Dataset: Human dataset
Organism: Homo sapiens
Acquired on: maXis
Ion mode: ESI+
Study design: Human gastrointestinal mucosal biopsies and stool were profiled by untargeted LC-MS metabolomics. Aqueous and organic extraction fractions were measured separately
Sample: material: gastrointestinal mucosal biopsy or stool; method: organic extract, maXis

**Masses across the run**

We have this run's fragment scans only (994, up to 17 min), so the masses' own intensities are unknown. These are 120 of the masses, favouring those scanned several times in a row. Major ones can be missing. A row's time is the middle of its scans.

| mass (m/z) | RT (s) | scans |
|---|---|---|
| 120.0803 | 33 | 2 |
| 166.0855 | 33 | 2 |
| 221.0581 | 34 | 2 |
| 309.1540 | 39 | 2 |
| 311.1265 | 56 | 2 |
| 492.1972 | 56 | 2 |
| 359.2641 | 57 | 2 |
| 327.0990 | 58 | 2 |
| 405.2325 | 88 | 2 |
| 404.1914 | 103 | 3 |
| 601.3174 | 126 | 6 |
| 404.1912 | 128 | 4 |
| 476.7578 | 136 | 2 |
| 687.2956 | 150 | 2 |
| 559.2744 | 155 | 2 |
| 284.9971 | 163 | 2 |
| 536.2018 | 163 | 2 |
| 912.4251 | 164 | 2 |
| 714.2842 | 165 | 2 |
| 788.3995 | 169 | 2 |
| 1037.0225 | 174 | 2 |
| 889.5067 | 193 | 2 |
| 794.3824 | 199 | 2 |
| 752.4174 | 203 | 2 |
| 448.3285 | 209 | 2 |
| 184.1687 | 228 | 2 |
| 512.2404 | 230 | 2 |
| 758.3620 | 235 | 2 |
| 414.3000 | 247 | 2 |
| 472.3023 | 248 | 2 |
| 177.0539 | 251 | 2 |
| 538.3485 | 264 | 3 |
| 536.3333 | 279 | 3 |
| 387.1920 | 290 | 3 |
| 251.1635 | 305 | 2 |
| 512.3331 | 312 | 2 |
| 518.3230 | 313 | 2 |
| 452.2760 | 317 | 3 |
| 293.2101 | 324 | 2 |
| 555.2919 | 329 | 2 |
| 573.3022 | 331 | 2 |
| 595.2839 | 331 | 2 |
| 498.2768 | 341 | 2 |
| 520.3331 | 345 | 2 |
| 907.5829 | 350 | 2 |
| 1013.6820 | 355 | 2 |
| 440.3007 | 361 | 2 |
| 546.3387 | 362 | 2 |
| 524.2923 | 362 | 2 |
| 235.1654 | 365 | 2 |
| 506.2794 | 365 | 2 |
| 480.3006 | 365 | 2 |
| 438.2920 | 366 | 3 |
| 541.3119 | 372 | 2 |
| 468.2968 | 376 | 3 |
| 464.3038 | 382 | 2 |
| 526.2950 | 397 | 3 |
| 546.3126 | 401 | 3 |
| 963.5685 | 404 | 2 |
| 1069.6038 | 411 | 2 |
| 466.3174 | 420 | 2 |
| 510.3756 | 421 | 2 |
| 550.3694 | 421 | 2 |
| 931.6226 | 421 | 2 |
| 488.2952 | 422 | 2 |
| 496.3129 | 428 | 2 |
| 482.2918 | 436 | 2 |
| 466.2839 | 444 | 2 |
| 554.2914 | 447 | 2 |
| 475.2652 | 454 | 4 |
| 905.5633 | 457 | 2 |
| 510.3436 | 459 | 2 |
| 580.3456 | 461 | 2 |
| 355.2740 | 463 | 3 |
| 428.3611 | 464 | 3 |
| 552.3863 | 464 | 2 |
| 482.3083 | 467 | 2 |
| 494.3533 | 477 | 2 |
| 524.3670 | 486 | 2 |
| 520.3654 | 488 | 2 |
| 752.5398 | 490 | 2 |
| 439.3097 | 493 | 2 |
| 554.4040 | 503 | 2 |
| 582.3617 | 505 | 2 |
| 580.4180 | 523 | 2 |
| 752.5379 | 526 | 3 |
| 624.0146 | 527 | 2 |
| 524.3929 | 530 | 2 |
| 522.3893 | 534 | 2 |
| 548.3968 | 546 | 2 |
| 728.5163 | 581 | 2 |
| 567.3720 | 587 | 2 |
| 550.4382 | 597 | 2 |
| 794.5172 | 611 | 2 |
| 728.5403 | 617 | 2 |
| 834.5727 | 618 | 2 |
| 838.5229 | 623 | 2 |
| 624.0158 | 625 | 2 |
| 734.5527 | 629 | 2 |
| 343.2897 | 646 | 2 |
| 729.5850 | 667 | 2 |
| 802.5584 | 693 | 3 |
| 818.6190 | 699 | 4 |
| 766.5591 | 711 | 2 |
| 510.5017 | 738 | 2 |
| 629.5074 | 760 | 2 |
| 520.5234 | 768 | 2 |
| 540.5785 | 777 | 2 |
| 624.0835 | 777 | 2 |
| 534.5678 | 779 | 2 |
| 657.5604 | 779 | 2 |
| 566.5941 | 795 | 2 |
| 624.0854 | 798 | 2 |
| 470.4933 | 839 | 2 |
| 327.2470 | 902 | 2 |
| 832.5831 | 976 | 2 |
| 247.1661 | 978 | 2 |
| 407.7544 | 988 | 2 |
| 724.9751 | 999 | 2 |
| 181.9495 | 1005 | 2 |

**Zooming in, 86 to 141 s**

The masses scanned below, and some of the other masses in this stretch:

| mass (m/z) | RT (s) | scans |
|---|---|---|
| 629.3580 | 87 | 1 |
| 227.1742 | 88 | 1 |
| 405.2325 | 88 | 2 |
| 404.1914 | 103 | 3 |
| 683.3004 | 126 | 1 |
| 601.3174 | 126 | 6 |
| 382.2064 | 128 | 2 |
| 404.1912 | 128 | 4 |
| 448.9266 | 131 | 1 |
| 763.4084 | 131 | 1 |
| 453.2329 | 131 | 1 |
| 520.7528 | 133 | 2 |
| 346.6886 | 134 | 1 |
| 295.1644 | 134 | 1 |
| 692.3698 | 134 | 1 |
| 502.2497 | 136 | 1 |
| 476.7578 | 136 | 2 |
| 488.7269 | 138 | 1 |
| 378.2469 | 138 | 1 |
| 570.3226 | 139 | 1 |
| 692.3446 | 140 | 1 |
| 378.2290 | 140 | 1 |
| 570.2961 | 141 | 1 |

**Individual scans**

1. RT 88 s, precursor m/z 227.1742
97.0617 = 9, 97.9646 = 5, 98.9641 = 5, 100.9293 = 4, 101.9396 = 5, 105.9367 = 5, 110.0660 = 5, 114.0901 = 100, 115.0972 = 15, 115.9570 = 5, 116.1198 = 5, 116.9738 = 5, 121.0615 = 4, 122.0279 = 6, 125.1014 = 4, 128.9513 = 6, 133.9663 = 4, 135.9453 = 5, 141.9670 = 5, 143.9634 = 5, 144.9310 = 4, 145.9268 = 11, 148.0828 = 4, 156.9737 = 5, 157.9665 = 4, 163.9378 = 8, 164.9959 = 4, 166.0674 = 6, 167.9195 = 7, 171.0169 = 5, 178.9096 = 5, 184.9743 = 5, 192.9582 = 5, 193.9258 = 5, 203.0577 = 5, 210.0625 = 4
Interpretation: Best ion formula, uncertain: C12H23N2O2+. Estimated probability 0.54.
Peaks: 114.0901 = C6H12NO+

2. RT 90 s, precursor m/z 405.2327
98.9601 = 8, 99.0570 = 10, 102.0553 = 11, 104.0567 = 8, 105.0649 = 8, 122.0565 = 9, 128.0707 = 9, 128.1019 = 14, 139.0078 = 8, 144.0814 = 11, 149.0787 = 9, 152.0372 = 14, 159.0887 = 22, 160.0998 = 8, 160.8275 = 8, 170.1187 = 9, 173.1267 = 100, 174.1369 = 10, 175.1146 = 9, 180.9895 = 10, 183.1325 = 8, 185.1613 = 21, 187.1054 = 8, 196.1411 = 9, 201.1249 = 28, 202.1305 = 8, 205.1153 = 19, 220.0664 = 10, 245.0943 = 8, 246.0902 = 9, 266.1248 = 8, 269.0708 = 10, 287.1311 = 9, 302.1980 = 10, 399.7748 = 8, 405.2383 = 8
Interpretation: Low-mass fragments fit 128.0707 C6H10NO2+, 102.0553 C4H8NO2+. No formula scored well. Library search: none.

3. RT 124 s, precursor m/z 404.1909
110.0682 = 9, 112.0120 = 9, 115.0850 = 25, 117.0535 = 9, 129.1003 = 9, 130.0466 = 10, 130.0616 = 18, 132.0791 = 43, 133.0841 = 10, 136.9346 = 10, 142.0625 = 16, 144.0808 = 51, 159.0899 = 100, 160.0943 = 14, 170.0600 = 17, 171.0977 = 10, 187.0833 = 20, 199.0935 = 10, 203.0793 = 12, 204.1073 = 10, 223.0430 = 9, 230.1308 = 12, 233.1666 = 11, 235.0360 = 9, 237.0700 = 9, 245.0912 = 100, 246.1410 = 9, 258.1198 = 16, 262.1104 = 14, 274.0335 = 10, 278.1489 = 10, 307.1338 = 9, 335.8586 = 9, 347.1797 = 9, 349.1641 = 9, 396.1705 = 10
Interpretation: Ion C19H26N5O5+, likely [M+H]+ of C19H25N5O5; structure open. Estimated probability 0.93. Class: Polypeptides.
Structure candidates for C19H25N5O5 [M+H]+, most likely first: 0.22 CC(N)C(=O)NC(C)C(=O)NC(Cc1c[nH]c2ccccc12)C(=O)NCC(=O)O (in silico); 0.78 something else
Peaks: 115.0850 = C5H11N2O+; 117.0535 = C5H9O3+; 132.0791 = C9H10N+; 144.0808 = C10H10N+; 159.0899 = C10H11N2+; 170.0600 = C11H8NO+; 203.0793 = C11H11N2O2+; 204.1073 = C6H14N5O3+; 223.0430 = C8H7N4O4+; 245.0912 = C13H13N2O3+; 278.1489 = C14H20N3O3+

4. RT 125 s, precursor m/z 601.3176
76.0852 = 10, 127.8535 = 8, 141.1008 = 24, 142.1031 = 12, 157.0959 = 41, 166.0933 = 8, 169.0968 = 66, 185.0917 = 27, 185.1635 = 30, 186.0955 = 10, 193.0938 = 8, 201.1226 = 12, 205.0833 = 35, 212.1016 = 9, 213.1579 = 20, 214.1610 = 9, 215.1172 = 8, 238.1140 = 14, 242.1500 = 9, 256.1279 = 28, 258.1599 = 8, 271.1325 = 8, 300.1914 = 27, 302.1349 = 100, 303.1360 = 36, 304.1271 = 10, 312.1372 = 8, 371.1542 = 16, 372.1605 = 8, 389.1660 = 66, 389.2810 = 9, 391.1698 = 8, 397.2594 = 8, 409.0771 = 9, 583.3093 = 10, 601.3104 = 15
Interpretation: Ion C26H45N6O10+, likely [M+H]+ of C26H44N6O10; structure open. Estimated probability 0.87. Class: Polypeptides.
Peaks: 141.1008 = C7H13N2O+; 157.0959 = C7H13N2O2+; 169.0968 = C8H13N2O2+; 185.0917 = C8H13N2O3+; 185.1635 = C10H21N2O+; 201.1226 = C9H17N2O3+; 212.1016 = C9H14N3O3+; 213.1579 = C11H21N2O2+; 215.1172 = C13H15N2O+; 238.1140 = C6H16N5O5+; 256.1279 = C11H18N3O4+; 304.1271 = C15H18N3O4+; 371.1542 = C15H23N4O7+; 389.1660 = C15H25N4O8+; 583.3093 = C26H43N6O9+ (loss of H2O); 601.3104 = C26H45N6O10+ precursor

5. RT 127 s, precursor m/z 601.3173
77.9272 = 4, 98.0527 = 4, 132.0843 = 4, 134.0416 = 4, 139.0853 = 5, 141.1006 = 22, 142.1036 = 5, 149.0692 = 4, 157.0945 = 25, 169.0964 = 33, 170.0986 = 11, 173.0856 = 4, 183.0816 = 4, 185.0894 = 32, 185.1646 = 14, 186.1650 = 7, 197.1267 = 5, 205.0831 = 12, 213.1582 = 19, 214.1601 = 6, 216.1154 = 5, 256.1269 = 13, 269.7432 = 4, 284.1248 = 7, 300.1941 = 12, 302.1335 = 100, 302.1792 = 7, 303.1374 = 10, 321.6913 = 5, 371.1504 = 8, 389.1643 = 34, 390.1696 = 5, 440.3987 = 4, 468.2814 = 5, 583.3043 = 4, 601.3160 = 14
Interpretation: Ion C26H45N6O10+, likely [M+H]+ of C26H44N6O10; structure open. Estimated probability 0.88. Class: Polypeptides.
Peaks: 139.0853 = C7H11N2O+; 141.1006 = C7H13N2O+; 169.0964 = C8H13N2O2+; 185.1646 = C10H21N2O+; 197.1267 = C10H17N2O2+; 213.1582 = C11H21N2O2+; 256.1269 = C11H18N3O4+; 300.1941 = C19H26NO2+; 302.1335 = C12H20N3O6+; 302.1792 = C12H24N5O4+; 371.1504 = C10H23N6O9+; 389.1643 = C15H25N4O8+; 601.3160 = C26H45N6O10+ precursor

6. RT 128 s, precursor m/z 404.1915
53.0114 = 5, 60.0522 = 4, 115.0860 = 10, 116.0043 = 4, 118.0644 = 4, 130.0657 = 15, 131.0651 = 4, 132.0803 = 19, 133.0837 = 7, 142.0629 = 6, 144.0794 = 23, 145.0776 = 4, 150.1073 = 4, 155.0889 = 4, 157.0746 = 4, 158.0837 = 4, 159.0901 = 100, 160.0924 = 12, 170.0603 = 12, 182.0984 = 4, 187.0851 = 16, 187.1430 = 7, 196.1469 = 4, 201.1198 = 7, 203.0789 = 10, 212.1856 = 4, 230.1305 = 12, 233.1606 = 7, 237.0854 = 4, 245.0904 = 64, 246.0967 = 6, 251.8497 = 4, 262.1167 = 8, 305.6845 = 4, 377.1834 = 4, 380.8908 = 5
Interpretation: Ion C19H26N5O5+, likely [M+H]+ of C19H25N5O5; structure open. Estimated probability 0.94. Class: Polypeptides.
Structure candidates for C19H25N5O5 [M+H]+, most likely first: 0.22 CC(N)C(=O)NC(C)C(=O)NC(Cc1c[nH]c2ccccc12)C(=O)NCC(=O)O (in silico); 0.78 something else
Peaks: 115.0860 = C5H11N2O+; 130.0657 = C9H8N+; 132.0803 = C9H10N+; 144.0794 = C10H10N+; 157.0746 = C10H9N2+; 159.0901 = C10H11N2+; 170.0603 = C11H8NO+; 187.0851 = C11H11N2O+; 187.1430 = C9H19N2O2+; 237.0854 = C11H13N2O4+; 245.0904 = C13H13N2O3+; 262.1167 = C13H16N3O3+

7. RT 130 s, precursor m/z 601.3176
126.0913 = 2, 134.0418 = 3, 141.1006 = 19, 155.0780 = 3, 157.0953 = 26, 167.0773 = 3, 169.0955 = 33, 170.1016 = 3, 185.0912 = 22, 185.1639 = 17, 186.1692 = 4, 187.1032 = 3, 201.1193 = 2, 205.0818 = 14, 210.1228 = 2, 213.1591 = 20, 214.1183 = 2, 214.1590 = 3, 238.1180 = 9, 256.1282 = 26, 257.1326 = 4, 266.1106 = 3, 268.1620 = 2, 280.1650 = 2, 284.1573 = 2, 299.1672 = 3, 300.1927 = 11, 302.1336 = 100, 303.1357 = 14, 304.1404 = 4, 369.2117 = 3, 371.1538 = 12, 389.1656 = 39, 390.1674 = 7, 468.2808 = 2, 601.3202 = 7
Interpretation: Ion C26H45N6O10+, likely [M+H]+ of C26H44N6O10; structure open. Estimated probability 0.90. Class: Polypeptides.
Peaks: 141.1006 = C7H13N2O+; 157.0953 = C7H13N2O2+; 169.0955 = C8H13N2O2+; 185.0912 = C8H13N2O3+; 185.1639 = C10H21N2O+; 213.1591 = C11H21N2O2+; 238.1180 = C11H16N3O3+; 256.1282 = C11H18N3O4+; 302.1336 = C12H20N3O6+; 371.1538 = C15H23N4O7+; 389.1656 = C15H25N4O8+; 601.3202 = C26H45N6O10+ precursor

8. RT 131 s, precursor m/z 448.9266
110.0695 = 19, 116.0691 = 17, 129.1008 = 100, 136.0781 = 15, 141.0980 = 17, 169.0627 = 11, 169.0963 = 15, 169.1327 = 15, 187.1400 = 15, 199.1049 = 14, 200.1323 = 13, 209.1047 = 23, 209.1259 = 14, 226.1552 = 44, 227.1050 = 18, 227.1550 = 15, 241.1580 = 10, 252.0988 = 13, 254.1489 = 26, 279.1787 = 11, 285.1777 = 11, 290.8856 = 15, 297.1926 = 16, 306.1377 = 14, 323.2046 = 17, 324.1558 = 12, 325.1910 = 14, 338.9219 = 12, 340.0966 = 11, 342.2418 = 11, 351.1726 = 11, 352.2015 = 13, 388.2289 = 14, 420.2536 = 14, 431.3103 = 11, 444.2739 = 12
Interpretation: Low-mass fragments fit 116.0691 C5H10NO2+. No formula scored well. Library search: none.

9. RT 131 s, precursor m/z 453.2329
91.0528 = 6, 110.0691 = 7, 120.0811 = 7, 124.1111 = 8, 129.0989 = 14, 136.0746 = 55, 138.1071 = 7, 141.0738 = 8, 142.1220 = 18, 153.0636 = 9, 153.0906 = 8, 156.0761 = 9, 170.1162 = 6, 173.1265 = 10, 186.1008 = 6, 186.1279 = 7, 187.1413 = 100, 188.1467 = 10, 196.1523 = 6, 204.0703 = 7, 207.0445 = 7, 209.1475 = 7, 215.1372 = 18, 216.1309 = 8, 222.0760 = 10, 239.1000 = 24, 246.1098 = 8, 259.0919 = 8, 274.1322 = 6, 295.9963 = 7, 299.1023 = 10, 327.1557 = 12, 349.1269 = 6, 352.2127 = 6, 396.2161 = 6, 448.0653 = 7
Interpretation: Low-mass fragments fit 124.1111 C8H14N+, 120.0811 C8H10N+. No formula scored well. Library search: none.

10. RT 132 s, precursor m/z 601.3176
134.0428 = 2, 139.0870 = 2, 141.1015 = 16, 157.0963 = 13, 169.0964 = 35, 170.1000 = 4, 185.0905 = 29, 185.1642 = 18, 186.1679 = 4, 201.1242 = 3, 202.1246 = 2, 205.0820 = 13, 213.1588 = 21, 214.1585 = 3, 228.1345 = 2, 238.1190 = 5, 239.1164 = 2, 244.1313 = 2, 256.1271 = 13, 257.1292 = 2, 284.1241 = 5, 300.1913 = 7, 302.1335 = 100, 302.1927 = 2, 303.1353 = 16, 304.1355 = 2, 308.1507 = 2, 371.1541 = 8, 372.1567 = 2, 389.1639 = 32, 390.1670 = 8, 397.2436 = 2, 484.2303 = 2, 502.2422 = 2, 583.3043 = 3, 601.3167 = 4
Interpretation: Ion C26H45N6O10+, likely [M+H]+ of C26H44N6O10; structure open. Estimated probability 0.90. Class: Polypeptides.
Peaks: 141.1015 = C7H13N2O+; 157.0963 = C7H13N2O2+; 169.0964 = C8H13N2O2+; 185.0905 = C8H13N2O3+; 185.1642 = C10H21N2O+; 213.1588 = C11H21N2O2+; 256.1271 = C11H18N3O4+; 300.1913 = C14H26N3O4+; 302.1335 = C12H20N3O6+; 371.1541 = C15H23N4O7+; 389.1639 = C15H25N4O8+; 601.3167 = C26H45N6O10+ precursor

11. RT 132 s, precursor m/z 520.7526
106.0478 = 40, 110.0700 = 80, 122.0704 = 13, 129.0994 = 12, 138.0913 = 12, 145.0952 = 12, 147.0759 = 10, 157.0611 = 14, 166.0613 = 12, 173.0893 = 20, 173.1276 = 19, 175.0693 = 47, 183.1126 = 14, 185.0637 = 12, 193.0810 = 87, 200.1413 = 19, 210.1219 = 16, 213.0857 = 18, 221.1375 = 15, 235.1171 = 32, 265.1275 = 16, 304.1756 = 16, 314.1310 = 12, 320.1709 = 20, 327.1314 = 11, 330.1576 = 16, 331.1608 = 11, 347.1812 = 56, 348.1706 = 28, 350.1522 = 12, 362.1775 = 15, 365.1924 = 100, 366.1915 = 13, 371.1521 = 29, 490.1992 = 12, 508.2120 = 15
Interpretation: Low-mass fragments fit 145.0952 C6H13N2O2+, 138.0913 C8H12NO+. No formula scored well. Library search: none.

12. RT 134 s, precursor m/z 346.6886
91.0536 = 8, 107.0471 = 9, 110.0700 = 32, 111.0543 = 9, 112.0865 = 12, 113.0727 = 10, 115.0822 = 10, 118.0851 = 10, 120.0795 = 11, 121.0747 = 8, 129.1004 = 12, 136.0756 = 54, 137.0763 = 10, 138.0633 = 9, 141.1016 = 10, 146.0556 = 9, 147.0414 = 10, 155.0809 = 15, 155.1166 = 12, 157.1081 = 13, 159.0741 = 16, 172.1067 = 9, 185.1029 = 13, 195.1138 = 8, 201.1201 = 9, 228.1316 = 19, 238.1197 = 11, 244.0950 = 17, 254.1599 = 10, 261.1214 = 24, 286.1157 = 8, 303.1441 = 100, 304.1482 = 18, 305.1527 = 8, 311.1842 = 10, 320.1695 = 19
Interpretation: Low-mass fragments fit 118.0851 C5H12NO2+, 91.0536 C7H7+. No formula scored well. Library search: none.

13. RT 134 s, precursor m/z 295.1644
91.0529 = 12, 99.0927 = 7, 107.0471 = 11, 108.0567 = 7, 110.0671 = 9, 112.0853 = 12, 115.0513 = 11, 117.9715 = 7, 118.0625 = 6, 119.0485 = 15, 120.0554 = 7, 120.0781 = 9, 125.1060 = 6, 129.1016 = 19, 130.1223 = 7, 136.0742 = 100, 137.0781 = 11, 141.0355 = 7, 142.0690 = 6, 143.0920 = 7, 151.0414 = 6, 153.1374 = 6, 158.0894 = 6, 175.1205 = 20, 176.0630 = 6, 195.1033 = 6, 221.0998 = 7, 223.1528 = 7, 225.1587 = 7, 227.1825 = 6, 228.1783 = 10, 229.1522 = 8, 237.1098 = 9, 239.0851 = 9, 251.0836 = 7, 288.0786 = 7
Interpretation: Ion C15H23N2O4+, likely [M+H]+ of C15H22N2O4; structure open. Estimated probability 0.80. Class: Carboxylic acids and derivatives.
Peaks: 91.0529 = C7H7+; 107.0471 = C7H7O+; 119.0485 = C8H7O+; 125.1060 = C7H13N2+; 129.1016 = C6H13N2O+; 130.1223 = C7H16NO+; 136.0742 = C8H10NO+; 153.1374 = C9H17N2+; 175.1205 = C11H15N2+; 225.1587 = C12H21N2O2+ (loss of C3H2O2); 229.1522 = C11H21N2O3+ (loss of C4H2O); 237.1098 = C13H17O4+ (loss of C2H6N2)

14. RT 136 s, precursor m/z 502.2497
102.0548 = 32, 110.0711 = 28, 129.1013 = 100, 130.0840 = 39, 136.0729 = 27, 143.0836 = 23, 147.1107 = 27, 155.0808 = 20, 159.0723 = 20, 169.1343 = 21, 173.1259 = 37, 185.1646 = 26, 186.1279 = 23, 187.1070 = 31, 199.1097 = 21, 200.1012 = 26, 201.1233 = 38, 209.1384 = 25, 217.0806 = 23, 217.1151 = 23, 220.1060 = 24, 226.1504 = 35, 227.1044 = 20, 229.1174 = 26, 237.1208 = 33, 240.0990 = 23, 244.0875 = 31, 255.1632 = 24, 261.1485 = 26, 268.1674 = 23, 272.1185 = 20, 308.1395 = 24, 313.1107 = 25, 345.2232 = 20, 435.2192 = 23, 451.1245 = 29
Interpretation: Low-mass fragments fit 147.1107 C6H15N2O2+, 102.0548 C4H8NO2+. No formula scored well. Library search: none.

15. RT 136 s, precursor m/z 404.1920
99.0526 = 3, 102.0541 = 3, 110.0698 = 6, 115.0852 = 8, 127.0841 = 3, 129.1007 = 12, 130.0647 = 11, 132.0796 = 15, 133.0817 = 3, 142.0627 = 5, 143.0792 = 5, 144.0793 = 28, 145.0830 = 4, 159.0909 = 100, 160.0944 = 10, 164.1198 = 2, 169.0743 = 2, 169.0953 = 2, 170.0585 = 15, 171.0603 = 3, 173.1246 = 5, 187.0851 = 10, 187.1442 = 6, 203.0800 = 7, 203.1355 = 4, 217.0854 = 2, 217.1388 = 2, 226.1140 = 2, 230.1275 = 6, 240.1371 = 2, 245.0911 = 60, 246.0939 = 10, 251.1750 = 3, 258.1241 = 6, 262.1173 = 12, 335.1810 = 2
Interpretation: Ion C19H26N5O5+, likely [M+H]+ of C19H25N5O5; structure open. Estimated probability 0.96. Class: Polypeptides.
Structure candidates for C19H25N5O5 [M+H]+, most likely first: 0.22 CC(N)C(=O)NC(C)C(=O)NC(Cc1c[nH]c2ccccc12)C(=O)NCC(=O)O (in silico); 0.78 something else
Peaks: 110.0698 = C5H8N3+; 115.0852 = C5H11N2O+; 129.1007 = C6H13N2O+; 130.0647 = C9H8N+; 132.0796 = C9H10N+; 144.0793 = C10H10N+; 159.0909 = C10H11N2+; 170.0585 = C11H8NO+; 187.0851 = C11H11N2O+; 187.1442 = C9H19N2O2+; 203.0800 = C11H11N2O2+; 230.1275 = C13H16N3O+; 245.0911 = C13H13N2O3+; 262.1173 = C13H16N3O3+

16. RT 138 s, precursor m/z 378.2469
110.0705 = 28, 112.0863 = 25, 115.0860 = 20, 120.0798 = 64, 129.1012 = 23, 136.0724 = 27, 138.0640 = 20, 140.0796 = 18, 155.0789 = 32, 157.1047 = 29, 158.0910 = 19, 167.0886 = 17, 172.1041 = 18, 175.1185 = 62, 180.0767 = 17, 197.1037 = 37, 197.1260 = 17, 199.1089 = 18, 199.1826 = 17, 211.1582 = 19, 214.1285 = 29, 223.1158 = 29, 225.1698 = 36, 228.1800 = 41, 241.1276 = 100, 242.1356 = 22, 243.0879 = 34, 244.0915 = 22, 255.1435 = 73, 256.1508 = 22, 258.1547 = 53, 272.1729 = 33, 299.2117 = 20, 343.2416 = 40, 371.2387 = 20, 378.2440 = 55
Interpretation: Low-mass fragments fit 120.0798 C8H10N+, 115.0860 C5H11N2O+. No formula scored well. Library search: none.

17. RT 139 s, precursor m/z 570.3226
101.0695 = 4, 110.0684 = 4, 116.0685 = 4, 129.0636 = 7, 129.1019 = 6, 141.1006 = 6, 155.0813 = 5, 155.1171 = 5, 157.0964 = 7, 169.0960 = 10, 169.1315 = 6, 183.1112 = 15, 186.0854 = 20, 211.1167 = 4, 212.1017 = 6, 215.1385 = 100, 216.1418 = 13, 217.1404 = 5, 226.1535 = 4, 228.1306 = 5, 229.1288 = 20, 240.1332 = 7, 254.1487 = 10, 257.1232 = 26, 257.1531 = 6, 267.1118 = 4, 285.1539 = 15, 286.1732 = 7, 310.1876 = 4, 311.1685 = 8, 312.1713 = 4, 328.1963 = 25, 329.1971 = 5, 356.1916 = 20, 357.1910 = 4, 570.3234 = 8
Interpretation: Ion C25H44N7O8+, likely [M+H]+ of C25H43N7O8; structure open. Estimated probability 0.73.
Peaks: 101.0695 = C4H9N2O+; 129.1019 = C6H13N2O+; 141.1006 = C7H13N2O+; 155.0813 = C7H11N2O2+; 155.1171 = C8H15N2O+; 157.0964 = C7H13N2O2+; 169.0960 = C8H13N2O2+; 183.1112 = C9H15N2O2+; 186.0854 = C7H12N3O3+; 212.1017 = C9H14N3O3+; 215.1385 = C10H19N2O3+; 226.1535 = C11H20N3O2+; 228.1306 = C5H18N5O5+; 229.1288 = C9H17N4O3+; 240.1332 = C11H18N3O3+; 254.1487 = C12H20N3O3+; 286.1732 = C13H24N3O4+; 356.1916 = C15H26N5O5+; 570.3234 = C25H44N7O8+ precursor

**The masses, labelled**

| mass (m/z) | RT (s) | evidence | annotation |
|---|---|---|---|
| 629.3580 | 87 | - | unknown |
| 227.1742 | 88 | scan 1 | tentatively C12H23N2O2+ |
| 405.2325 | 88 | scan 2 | unknown |
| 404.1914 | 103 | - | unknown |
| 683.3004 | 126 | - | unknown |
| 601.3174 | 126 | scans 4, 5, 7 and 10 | probably C26H44N6O10 [M+H]+ |
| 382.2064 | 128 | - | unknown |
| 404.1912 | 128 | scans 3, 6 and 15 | probably C19H25N5O5 [M+H]+ |
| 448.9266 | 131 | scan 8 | unknown |
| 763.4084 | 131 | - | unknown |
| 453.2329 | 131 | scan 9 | unknown |
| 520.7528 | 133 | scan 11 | unknown |
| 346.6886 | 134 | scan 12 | unknown |
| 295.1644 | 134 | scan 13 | probably C15H22N2O4 [M+H]+ |
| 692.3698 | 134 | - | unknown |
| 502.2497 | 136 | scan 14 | unknown |
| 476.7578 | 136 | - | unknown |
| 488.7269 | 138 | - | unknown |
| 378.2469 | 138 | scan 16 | unknown |
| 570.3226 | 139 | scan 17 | probably C25H43N7O8 [M+H]+ |
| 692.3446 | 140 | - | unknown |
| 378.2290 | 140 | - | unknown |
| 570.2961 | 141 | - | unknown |